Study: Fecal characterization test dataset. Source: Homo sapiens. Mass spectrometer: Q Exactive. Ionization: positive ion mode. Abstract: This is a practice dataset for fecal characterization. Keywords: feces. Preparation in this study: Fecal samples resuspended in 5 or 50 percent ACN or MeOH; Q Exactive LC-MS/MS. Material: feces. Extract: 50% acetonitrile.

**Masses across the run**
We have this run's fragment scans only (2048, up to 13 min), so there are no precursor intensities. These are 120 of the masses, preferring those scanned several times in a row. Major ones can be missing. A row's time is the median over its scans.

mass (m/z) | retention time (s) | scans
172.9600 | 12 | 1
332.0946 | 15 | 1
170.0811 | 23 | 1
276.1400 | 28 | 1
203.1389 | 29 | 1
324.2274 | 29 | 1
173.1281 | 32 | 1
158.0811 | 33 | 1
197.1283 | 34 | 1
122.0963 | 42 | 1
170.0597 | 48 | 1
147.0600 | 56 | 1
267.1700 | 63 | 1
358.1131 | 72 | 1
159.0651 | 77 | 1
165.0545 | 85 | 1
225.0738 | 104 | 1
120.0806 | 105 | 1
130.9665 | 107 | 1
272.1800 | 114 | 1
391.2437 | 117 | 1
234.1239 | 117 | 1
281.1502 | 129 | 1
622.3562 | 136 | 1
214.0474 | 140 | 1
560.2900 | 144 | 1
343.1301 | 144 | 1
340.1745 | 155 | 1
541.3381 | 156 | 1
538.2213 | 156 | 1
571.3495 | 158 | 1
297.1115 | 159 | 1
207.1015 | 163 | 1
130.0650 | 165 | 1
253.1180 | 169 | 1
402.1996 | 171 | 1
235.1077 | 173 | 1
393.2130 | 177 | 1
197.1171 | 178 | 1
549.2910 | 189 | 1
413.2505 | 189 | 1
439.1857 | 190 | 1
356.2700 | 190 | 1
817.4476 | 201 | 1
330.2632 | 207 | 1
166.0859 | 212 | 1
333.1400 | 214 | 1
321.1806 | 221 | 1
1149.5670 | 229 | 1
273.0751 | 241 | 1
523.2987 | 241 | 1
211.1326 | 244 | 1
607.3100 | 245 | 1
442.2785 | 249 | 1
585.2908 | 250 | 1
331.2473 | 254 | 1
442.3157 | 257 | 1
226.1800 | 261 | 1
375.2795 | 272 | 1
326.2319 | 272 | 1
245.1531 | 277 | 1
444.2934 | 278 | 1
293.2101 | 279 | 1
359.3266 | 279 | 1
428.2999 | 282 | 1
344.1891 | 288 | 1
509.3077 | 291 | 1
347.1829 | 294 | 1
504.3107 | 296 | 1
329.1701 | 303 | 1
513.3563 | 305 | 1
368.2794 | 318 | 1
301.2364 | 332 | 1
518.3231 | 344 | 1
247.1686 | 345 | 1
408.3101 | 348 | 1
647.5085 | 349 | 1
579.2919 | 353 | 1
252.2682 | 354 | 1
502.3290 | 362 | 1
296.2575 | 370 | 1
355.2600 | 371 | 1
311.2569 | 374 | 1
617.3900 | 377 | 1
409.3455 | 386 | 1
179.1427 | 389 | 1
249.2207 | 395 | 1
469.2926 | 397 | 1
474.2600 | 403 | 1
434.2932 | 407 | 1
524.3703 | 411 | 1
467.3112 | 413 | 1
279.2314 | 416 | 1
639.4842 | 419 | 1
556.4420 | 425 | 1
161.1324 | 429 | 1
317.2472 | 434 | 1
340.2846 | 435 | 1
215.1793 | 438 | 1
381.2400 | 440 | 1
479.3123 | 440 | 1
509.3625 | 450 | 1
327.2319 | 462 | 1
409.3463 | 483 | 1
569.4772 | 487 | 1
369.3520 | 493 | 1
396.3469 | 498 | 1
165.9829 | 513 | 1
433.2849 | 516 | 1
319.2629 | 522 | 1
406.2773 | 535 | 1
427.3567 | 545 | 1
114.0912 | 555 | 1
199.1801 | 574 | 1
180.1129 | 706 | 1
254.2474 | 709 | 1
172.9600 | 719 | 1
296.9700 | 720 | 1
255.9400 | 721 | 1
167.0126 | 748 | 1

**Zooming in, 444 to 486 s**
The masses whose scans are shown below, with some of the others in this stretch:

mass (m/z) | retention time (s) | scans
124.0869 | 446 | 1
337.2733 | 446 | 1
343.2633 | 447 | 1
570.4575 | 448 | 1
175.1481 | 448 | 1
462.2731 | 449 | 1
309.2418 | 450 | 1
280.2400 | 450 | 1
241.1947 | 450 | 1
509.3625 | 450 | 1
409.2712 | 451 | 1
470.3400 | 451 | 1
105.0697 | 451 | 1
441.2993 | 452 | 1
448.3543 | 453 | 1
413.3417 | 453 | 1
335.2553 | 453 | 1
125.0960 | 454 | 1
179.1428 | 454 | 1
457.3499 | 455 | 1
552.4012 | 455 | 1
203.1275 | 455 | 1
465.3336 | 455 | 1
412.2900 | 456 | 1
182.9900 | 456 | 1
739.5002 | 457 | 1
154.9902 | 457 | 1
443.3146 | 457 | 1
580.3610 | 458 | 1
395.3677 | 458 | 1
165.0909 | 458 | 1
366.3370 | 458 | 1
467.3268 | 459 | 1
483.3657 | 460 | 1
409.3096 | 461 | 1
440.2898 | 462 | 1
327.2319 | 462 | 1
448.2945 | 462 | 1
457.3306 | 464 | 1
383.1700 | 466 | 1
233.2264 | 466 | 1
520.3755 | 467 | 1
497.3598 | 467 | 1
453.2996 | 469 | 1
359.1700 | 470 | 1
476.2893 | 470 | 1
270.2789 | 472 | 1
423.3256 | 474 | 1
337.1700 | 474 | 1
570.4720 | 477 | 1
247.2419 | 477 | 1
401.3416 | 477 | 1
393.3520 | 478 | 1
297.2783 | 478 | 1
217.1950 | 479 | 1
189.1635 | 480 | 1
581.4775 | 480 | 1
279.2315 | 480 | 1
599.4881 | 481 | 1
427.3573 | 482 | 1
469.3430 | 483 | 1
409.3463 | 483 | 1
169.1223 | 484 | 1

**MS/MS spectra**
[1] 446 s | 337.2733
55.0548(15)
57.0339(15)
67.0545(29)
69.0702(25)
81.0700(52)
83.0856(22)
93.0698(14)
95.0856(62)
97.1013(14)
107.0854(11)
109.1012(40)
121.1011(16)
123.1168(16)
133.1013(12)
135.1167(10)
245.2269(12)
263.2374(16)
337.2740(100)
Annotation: A weak lead: MG 18:2, C21H38O4, [M+H-H2O]+.
Fragment ions:
m/z 337.2740 C21H37O3+ precursor
m/z 263.2374 C18H31O+ (loss of C3H6O2)
m/z 245.2269 C18H29+ (loss of C3H8O3)
m/z 135.1167 C10H15+
m/z 133.1013 C10H13+
m/z 123.1168 C9H15+
m/z 121.1011 C9H13+
m/z 109.1012 C8H13+
m/z 107.0854 C8H11+
m/z 97.1013 C7H13+
m/z 95.0856 C7H11+
m/z 93.0698 C7H9+
m/z 83.0856 C6H11+
m/z 81.0700 C6H9+
m/z 69.0702 C5H9+
m/z 67.0545 C5H7+
m/z 57.0339 C3H5O+
m/z 55.0548 C4H7+

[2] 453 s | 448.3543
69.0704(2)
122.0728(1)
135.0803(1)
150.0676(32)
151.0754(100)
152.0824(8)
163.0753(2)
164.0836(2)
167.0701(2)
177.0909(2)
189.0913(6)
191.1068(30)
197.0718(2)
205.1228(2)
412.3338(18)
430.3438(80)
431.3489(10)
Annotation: Losses from the precursor: H2O to 430.3438, 2 H2O to 412.3338. Ranked ion formulas (unconfirmed): C24H51NO4P+, score 0.52; C26H46N3O3+, score 0.45. If right, neutral C24H50NO4P, [M+H]+.

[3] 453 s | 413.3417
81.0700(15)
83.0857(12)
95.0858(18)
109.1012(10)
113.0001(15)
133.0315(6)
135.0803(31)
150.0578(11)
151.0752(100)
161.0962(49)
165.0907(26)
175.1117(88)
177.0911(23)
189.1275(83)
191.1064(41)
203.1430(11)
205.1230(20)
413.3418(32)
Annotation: [M+H]+ of C28H44O2; a weak lead is CC(C)=CCCC(C)CCCC(C)=CCCC1(C)CCc2cc(O)c(C)c(C)c2O1 or something close to it.
Fragment ions:
m/z 413.3418 C28H45O2+ precursor
m/z 205.1230 C13H17O2+
m/z 203.1430 C14H19O+
m/z 191.1064 C12H15O2+
m/z 189.1275 C13H17O+
m/z 177.0911 C11H13O2+
m/z 175.1117 C12H15O+
m/z 165.0907 C10H13O2+
m/z 161.0962 C11H13O+
m/z 151.0752 C9H11O2+
m/z 135.0803 C9H11O+
m/z 109.1012 C8H13+
m/z 95.0858 C7H11+
m/z 83.0857 C6H11+
m/z 81.0700 C6H9+
Possible structures for C28H44O2 [M+H]+ (probability):
36% CC(C)=CCCC(C)CCCC(C)=CCCC1(C)CCc2cc(O)c(C)c(C)c2O1
21% CC(=CCCC1(C)CCc2c(C)c(O)cc(C)c2O1)CCC=C(C)CCCC(C)C
5% C=CC(C(C)CCC=C(C)CCCC(C)C)C1(C)CCc2c(C)c(O)cc(C)c2O1
38% other

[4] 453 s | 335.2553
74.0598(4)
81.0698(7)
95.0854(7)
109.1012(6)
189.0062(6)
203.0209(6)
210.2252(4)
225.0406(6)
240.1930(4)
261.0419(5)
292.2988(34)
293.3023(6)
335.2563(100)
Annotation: Ion formula C19H36NaO3+; adduct and structure open. Another ion of the same compound would help confirm this.

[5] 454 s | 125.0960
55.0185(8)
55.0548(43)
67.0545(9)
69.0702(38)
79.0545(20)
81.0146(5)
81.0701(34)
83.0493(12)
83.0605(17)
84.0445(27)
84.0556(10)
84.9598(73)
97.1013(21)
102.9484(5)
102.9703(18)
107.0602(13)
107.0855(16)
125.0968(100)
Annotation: Ion formula C8H13O+; adduct and structure open. Possibly formed in the source.
Fragment ions:
m/z 125.0968 C8H13O+ precursor
m/z 107.0855 C8H11+ (loss of H2O)
m/z 97.1013 C7H13+ (loss of CO)
m/z 83.0493 C5H7O+ (loss of C3H6)
m/z 81.0701 C6H9+ (loss of C2H4O)
m/z 79.0545 C6H7+ (loss of C2H6O)
m/z 69.0702 C5H9+ (loss of C3H4O)
m/z 67.0545 C5H7+ (loss of C3H6O)
m/z 55.0548 C4H7+ (loss of C4H6O)
m/z 55.0185 C3H3O+ (loss of C5H10)

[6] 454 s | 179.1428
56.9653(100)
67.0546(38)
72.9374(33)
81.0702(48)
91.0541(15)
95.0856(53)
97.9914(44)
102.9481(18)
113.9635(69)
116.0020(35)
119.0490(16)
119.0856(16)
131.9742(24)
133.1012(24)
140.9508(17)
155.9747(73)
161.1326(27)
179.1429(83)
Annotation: Ion formula C12H19O+; adduct and structure open. This scan alone may not settle the call. Much of the strong signal is not assigned to this ion.

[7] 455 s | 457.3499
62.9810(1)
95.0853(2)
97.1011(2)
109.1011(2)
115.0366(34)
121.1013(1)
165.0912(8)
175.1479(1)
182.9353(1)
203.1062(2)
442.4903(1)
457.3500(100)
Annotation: Ion formula probably C26H49O6+. This scan alone may not settle the call.

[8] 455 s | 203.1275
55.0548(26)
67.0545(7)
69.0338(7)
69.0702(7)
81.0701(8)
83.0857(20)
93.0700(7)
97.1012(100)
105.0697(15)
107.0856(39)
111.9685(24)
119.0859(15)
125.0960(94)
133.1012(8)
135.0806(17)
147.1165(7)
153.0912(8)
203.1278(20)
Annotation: [M+H]+ of C10H18O4; best candidate, uncertain: COC(=O)CCCCCCCC(=O)O.
Fragment ions:
m/z 203.1278 C10H19O4+ precursor
m/z 153.0912 C9H13O2+
m/z 135.0806 C9H11O+
m/z 125.0960 C8H13O+ (loss of C2H6O3)
m/z 119.0859 C9H11+
m/z 107.0856 C8H11+
m/z 105.0697 C8H9+
m/z 97.1012 C7H13+ (loss of C3H6O4)
m/z 93.0700 C7H9+
m/z 83.0857 C6H11+ (loss of C4H8O4)
m/z 81.0701 C6H9+ (loss of C4H10O4)
m/z 69.0702 C5H9+ (loss of C5H10O4)
m/z 69.0338 C4H5O+ (loss of C6H14O3)
m/z 67.0545 C5H7+ (loss of C5H12O4)
m/z 55.0548 C4H7+ (loss of C6H12O4)
Possible structures for C10H18O4 [M+H]+ (probability):
64% COC(=O)CCCCCCCC(=O)O
9% Sebacic acid, O=C(O)CCCCCCCCC(=O)O
27% other

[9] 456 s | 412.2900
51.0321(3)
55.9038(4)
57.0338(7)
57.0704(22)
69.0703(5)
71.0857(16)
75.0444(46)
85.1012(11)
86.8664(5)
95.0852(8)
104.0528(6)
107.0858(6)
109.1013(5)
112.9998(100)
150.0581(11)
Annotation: Fragments with one fitting formula: 107.0858 C8H11+, 95.0852 C7H11+, 85.1012 C6H13+, 75.0444 C3H7O2+, 71.0857 C5H11+, 69.0703 C5H9+, 57.0704 C4H9+, 57.0338 C3H5O+.

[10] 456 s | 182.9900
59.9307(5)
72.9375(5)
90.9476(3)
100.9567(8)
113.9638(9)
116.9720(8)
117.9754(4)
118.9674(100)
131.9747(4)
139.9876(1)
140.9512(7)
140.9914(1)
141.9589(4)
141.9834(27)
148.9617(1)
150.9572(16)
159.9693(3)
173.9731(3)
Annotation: Reads as inorganic or metal-containing ion.

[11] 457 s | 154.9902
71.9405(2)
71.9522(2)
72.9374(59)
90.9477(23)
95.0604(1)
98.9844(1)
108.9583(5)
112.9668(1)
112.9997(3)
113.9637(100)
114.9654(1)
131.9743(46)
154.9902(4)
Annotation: Reads as inorganic or metal-containing ion.

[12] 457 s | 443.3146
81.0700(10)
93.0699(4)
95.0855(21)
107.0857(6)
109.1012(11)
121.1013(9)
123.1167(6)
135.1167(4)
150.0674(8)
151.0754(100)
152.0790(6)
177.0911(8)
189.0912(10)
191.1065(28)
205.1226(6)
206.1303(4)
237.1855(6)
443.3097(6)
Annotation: Likely formula C28H42O4 ([M+H]+, ion C28H43O4+). Class: Prenol lipids.
Fragment ions:
m/z 237.1855 C15H25O2+
m/z 205.1226 C13H17O2+
m/z 191.1065 C12H15O2+
m/z 189.0912 C12H13O2+
m/z 177.0911 C11H13O2+
m/z 151.0754 C9H11O2+
m/z 135.1167 C10H15+
m/z 123.1167 C9H15+
m/z 121.1013 C9H13+
m/z 109.1012 C8H13+
m/z 107.0857 C8H11+
m/z 95.0855 C7H11+
m/z 93.0699 C7H9+
m/z 81.0700 C6H9+
Possible structures for C28H42O4 [M+H]+ (probability):
14% CC(=CCCC1(C)CCc2c(C)c(O)cc(C)c2O1)CCC=C(C)CCCC(C)C(=O)O
10% CC(=CCCC1(C)CCc2cc(O)c(C)c(C)c2O1)CCC=C(C)CCCC(C)C(=O)O (in silico)
8% COC(=O)C(C)CCCC(C)=CCCC(C)=CCCC1(C)CCc2cc(O)cc(C)c2O1
7% COc1cc(C)c2c(c1)CCC(C)(CCC=C(C)CCC=C(C)CCCC(C)C(=O)O)O2
61% other

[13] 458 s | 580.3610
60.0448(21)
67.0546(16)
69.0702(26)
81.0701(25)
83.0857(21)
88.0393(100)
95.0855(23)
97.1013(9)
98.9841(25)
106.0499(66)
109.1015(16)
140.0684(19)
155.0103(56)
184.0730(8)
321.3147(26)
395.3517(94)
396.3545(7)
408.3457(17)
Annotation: A weak lead: LPS 22:1, C28H54NO9P, [M+H]+.
Fragment ions:
m/z 408.3457 C25H46NO3+ (loss of C3H9O6P)
m/z 395.3517 C25H47O3+ (loss of C3H8NO6P)
m/z 321.3147 C22H41O+
m/z 184.0730 C5H15NO4P+
m/z 155.0103 C3H8O5P+
m/z 109.1015 C8H13+
m/z 106.0499 C3H8NO3+
m/z 98.9841 H4O4P+
m/z 97.1013 C7H13+
m/z 95.0855 C7H11+
m/z 88.0393 C3H6NO2+
m/z 83.0857 C6H11+
m/z 81.0701 C6H9+
m/z 69.0702 C5H9+
m/z 67.0546 C5H7+
m/z 60.0448 C2H6NO+

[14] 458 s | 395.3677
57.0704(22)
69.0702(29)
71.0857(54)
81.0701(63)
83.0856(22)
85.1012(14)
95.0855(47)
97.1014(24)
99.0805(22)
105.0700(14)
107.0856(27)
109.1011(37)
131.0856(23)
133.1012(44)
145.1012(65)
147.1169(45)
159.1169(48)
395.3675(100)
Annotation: Likely formula C29H50O2 ([M+H-2H2O]+, ion C29H47+).
Fragment ions:
m/z 395.3675 C29H47+ precursor
m/z 159.1169 C12H15+
m/z 147.1169 C11H15+
m/z 145.1012 C11H13+
m/z 133.1012 C10H13+
m/z 131.0856 C10H11+
m/z 109.1011 C8H13+
m/z 107.0856 C8H11+
m/z 105.0700 C8H9+
m/z 97.1014 C7H13+
m/z 95.0855 C7H11+
m/z 85.1012 C6H13+
m/z 83.0856 C6H11+
m/z 81.0701 C6H9+
m/z 71.0857 C5H11+
m/z 69.0702 C5H9+
m/z 57.0704 C4H9+

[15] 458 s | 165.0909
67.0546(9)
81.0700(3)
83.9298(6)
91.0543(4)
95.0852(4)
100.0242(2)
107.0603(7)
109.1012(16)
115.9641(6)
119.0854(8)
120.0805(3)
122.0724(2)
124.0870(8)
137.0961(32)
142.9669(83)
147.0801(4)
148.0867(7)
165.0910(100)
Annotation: Ion formula C10H13O2+; adduct and structure open.

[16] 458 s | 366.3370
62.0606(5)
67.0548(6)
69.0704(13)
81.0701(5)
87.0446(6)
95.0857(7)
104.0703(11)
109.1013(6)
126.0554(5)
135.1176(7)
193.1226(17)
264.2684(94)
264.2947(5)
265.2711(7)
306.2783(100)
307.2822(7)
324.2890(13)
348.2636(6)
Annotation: Ion formula probably C23H44NO2+.
Fragment ions:
m/z 324.2890 C20H38NO2+ (loss of C3H6)
m/z 306.2783 C20H36NO+ (loss of C3H8O)
m/z 264.2684 C18H34N+ (loss of C5H10O2)
m/z 193.1226 C12H17O2+
m/z 135.1176 C10H15+
m/z 126.0554 C6H8NO2+
m/z 109.1013 C8H13+
m/z 104.0703 C4H10NO2+
m/z 95.0857 C7H11+
m/z 87.0446 C4H7O2+
m/z 81.0701 C6H9+
m/z 69.0704 C5H9+
m/z 67.0548 C5H7+
m/z 62.0606 C2H8NO+

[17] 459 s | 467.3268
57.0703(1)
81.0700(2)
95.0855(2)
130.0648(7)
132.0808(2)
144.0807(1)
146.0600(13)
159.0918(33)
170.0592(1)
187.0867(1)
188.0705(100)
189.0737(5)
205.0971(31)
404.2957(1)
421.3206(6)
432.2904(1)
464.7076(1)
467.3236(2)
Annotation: A weak lead: FA 18:2 amide of tryptophan, C29H42N2O3, [M+H]+.
Fragment ions:
m/z 467.3236 C29H43N2O3+ precursor
m/z 421.3206 C28H41N2O+ (loss of CH2O2)
m/z 205.0971 C11H13N2O2+
m/z 188.0705 C11H10NO2+
m/z 159.0918 C10H11N2+
m/z 146.0600 C9H8NO+
m/z 130.0648 C9H8N+

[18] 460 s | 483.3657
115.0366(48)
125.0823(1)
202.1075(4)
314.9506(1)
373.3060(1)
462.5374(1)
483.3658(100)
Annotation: Ion formula probably C26H52NaO6+. This scan alone may not settle the call.
Fragment ions:
m/z 483.3658 C26H52NaO6+ precursor
m/z 115.0366 C3H8NaO3+
Possible structures for C26H52O6 [M+Na]+ (probability):
9% 2-(hydroxymethyl)-6-icosoxyoxane-3,4,5-triol, CCCCCCCCCCCCCCCCCCCCOC1OC(CO)C(O)C(O)C1O
4% 2-[2-[2-(2-hydroxyethoxy)ethoxy]ethoxy]ethyl octadecanoate, CCCCCCCCCCCCCCCCCC(=O)OCCOCCOCCOCCO
87% other

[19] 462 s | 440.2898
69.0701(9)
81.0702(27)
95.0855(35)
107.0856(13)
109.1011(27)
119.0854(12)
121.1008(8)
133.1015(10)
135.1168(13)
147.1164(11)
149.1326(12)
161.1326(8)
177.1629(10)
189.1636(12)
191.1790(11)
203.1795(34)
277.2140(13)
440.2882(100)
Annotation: Ion formula probably C26H38N3O3+. This scan alone may not settle the call.
Fragment ions:
m/z 440.2882 C26H38N3O3+ precursor
m/z 277.2140 C16H27N3O+•
m/z 203.1795 C15H23+
m/z 191.1790 C14H23+
m/z 189.1636 C14H21+
m/z 177.1629 C13H21+
m/z 161.1326 C12H17+
m/z 149.1326 C11H17+
m/z 147.1164 C11H15+
m/z 135.1168 C10H15+
m/z 133.1015 C10H13+
m/z 121.1008 C9H13+
m/z 119.0854 C9H11+
m/z 109.1011 C8H13+
m/z 107.0856 C8H11+
m/z 95.0855 C7H11+
m/z 81.0702 C6H9+
m/z 69.0701 C5H9+

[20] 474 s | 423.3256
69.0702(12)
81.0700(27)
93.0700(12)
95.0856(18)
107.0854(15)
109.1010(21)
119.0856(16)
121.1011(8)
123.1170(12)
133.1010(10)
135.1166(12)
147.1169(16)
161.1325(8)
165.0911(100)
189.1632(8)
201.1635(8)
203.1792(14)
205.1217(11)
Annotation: Ion formula C29H43O2+; adduct and structure open. Class: Prenol lipids.
Fragment ions:
m/z 205.1217 C13H17O2+
m/z 203.1792 C15H23+
m/z 201.1635 C15H21+
m/z 189.1632 C14H21+
m/z 165.0911 C10H13O2+
m/z 161.1325 C12H17+
m/z 147.1169 C11H15+
m/z 135.1166 C10H15+
m/z 133.1010 C10H13+
m/z 123.1170 C9H15+
m/z 121.1011 C9H13+
m/z 119.0856 C9H11+
m/z 109.1010 C8H13+
m/z 107.0854 C8H11+
m/z 95.0856 C7H11+
m/z 93.0700 C7H9+
m/z 81.0700 C6H9+
m/z 69.0702 C5H9+

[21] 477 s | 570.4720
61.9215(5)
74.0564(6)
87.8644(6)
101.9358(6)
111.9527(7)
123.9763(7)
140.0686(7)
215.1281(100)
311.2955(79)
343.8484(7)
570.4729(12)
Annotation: Ranked ion formulas (unconfirmed): C33H64NO6+, score 0.77. Assuming C33H64NO6+: assigned ions: 311.2955 C20H39O2+, 215.1281 C11H19O4+.

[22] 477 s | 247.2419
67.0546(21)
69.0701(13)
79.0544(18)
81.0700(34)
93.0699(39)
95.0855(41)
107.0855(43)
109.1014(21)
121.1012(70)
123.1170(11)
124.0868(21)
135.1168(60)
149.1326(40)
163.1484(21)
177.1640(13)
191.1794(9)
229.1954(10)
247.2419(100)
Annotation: Ion formula C18H31+; adduct and structure open.
Fragment ions:
m/z 247.2419 C18H31+ precursor
m/z 191.1794 C14H23+ (loss of C4H8)
m/z 177.1640 C13H21+ (loss of C5H10)
m/z 163.1484 C12H19+ (loss of C6H12)
m/z 149.1326 C11H17+ (loss of C7H14)
m/z 135.1168 C10H15+ (loss of C8H16)
m/z 123.1170 C9H15+ (loss of C9H16)
m/z 121.1012 C9H13+ (loss of C9H18)
m/z 109.1014 C8H13+ (loss of C10H18)
m/z 107.0855 C8H11+ (loss of C10H20)
m/z 95.0855 C7H11+ (loss of C11H20)
m/z 93.0699 C7H9+ (loss of C11H22)
m/z 81.0700 C6H9+ (loss of C12H22)
m/z 79.0544 C6H7+ (loss of C12H24)
m/z 69.0701 C5H9+ (loss of C13H22)
m/z 67.0546 C5H7+ (loss of C13H24)

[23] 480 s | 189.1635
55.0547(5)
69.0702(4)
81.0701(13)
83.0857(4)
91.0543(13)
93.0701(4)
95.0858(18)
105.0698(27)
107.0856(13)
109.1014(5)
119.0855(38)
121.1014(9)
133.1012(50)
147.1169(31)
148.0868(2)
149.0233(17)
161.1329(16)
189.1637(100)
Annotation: Ion formula C14H21+; adduct and structure open. Possibly formed in the source.
Fragment ions:
m/z 189.1637 C14H21+ precursor
m/z 161.1329 C12H17+ (loss of C2H4)
m/z 147.1169 C11H15+ (loss of C3H6)
m/z 133.1012 C10H13+ (loss of C4H8)
m/z 121.1014 C9H13+ (loss of C5H8)
m/z 119.0855 C9H11+ (loss of C5H10)
m/z 109.1014 C8H13+ (loss of C6H8)
m/z 107.0856 C8H11+ (loss of C6H10)
m/z 105.0698 C8H9+ (loss of C6H12)
m/z 95.0858 C7H11+ (loss of C7H10)
m/z 93.0701 C7H9+ (loss of C7H12)
m/z 91.0543 C7H7+ (loss of C7H14)
m/z 83.0857 C6H11+ (loss of C8H10)
m/z 81.0701 C6H9+ (loss of C8H12)
m/z 69.0702 C5H9+ (loss of C9H12)
m/z 55.0547 C4H7+ (loss of C10H14)

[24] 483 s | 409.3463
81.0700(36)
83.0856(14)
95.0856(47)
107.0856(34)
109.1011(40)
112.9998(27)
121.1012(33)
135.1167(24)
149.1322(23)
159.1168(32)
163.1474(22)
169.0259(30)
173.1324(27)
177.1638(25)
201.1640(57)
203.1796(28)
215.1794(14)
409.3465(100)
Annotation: Ion formula C29H45O+; adduct and structure open.
Fragment ions:
m/z 409.3465 C29H45O+ precursor
m/z 215.1794 C16H23+ (loss of C13H22O)
m/z 203.1796 C15H23+
m/z 201.1640 C15H21+
m/z 177.1638 C13H21+
m/z 173.1324 C13H17+
m/z 163.1474 C12H19+
m/z 159.1168 C12H15+
m/z 149.1322 C11H17+
m/z 135.1167 C10H15+
m/z 121.1012 C9H13+
m/z 109.1011 C8H13+
m/z 107.0856 C8H11+
m/z 95.0856 C7H11+
m/z 83.0856 C6H11+
m/z 81.0700 C6H9+

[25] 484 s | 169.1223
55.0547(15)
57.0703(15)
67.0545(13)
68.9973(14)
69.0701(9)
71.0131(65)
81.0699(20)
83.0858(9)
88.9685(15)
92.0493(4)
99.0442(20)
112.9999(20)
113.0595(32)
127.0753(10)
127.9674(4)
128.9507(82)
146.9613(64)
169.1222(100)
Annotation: Likely formula C10H16O2 ([M+H]+, ion C10H17O2+).
Fragment ions:
m/z 169.1222 C10H17O2+ precursor
m/z 127.0753 C7H11O2+ (loss of C3H6)
m/z 113.0595 C6H9O2+ (loss of C4H8)
m/z 99.0442 C5H7O2+ (loss of C5H10)
m/z 83.0858 C6H11+ (loss of C4H6O2)
m/z 81.0699 C6H9+ (loss of C4H8O2)
m/z 71.0131 C3H3O2+ (loss of C7H14)
m/z 69.0701 C5H9+ (loss of C5H8O2)
m/z 68.9973 C3HO2+ (loss of C7H16)
m/z 67.0545 C5H7+ (loss of C5H10O2)
m/z 57.0703 C4H9+ (loss of C6H8O2)
m/z 55.0547 C4H7+ (loss of C6H10O2)
Possible structures for C10H16O2 [M+H]+ (probability):
25% dec-1-ene-1,3-dione, CCCCCCCC(=O)C=C=O
4% 4-heptyloxet-2-one, CCCCCCCC1=CC(=O)O1
3% 3-octylideneoxiran-2-one, CCCCCCCC=C1OC1=O
68% other

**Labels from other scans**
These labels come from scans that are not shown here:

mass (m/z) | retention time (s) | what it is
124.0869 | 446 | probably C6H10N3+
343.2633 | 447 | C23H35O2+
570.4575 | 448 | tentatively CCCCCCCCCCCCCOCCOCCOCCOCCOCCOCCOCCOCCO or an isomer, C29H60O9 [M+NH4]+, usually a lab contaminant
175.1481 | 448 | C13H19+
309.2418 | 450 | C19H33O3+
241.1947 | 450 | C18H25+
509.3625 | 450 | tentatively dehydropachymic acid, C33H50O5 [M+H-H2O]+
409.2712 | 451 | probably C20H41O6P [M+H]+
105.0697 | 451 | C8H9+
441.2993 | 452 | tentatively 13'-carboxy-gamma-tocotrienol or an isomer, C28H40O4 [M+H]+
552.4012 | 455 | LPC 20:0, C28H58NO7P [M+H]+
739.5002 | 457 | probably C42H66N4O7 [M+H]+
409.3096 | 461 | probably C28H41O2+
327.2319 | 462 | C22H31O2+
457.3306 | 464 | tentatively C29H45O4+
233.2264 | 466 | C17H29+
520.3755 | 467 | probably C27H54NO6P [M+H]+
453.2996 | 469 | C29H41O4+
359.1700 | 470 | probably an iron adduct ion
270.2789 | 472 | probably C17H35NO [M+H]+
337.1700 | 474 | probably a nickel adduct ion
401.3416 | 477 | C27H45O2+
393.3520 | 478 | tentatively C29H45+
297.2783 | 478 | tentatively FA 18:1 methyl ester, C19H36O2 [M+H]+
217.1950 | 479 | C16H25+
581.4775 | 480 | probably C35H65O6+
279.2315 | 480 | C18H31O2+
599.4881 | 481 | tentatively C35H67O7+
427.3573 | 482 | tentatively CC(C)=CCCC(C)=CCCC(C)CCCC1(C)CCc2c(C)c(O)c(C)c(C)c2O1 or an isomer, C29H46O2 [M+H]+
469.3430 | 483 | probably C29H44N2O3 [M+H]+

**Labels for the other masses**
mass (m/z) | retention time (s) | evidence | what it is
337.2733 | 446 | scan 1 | tentatively MG 18:2, C21H38O4 [M+H-H2O]+
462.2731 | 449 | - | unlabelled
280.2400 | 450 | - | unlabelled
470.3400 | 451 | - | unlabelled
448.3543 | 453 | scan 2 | unlabelled
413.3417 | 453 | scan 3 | tentatively CC(C)=CCCC(C)CCCC(C)=CCCC1(C)CCc2cc(O)c(C)c(C)c2O1 or an isomer, C28H44O2 [M+H]+
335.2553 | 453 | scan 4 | probably C19H36NaO3+
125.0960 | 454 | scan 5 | C8H13O+
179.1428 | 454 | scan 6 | probably C12H19O+ (the spectrum may be mixed)
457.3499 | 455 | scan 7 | tentatively C26H49O6+
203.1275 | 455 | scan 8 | tentatively COC(=O)CCCCCCCC(=O)O, C10H18O4 [M+H]+
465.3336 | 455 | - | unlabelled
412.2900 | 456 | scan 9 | unlabelled
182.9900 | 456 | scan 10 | probably an inorganic or metal-containing ion
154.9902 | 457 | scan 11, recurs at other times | probably an inorganic or metal-containing ion (perhaps background, or a peak's tail)
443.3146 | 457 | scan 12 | probably C28H42O4 [M+H]+
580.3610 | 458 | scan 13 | tentatively LPS 22:1, C28H54NO9P [M+H]+
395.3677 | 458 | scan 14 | probably C29H50O2 [M+H-2H2O]+
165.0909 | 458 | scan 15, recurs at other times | probably C10H13O2+ (perhaps background, or a peak's tail)
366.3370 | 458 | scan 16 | tentatively C23H44NO2+
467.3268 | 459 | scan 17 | tentatively FA 18:2 amide of tryptophan, C29H42N2O3 [M+H]+
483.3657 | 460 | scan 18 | tentatively C26H52NaO6+
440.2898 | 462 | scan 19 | tentatively C26H38N3O3+
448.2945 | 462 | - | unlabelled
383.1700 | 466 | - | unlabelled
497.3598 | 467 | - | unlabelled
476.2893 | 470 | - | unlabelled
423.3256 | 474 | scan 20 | C29H43O2+
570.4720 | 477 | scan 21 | unlabelled
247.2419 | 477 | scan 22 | C18H31+
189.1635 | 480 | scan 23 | C14H21+
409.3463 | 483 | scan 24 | C29H45O+
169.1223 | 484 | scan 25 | probably C10H16O2 [M+H]+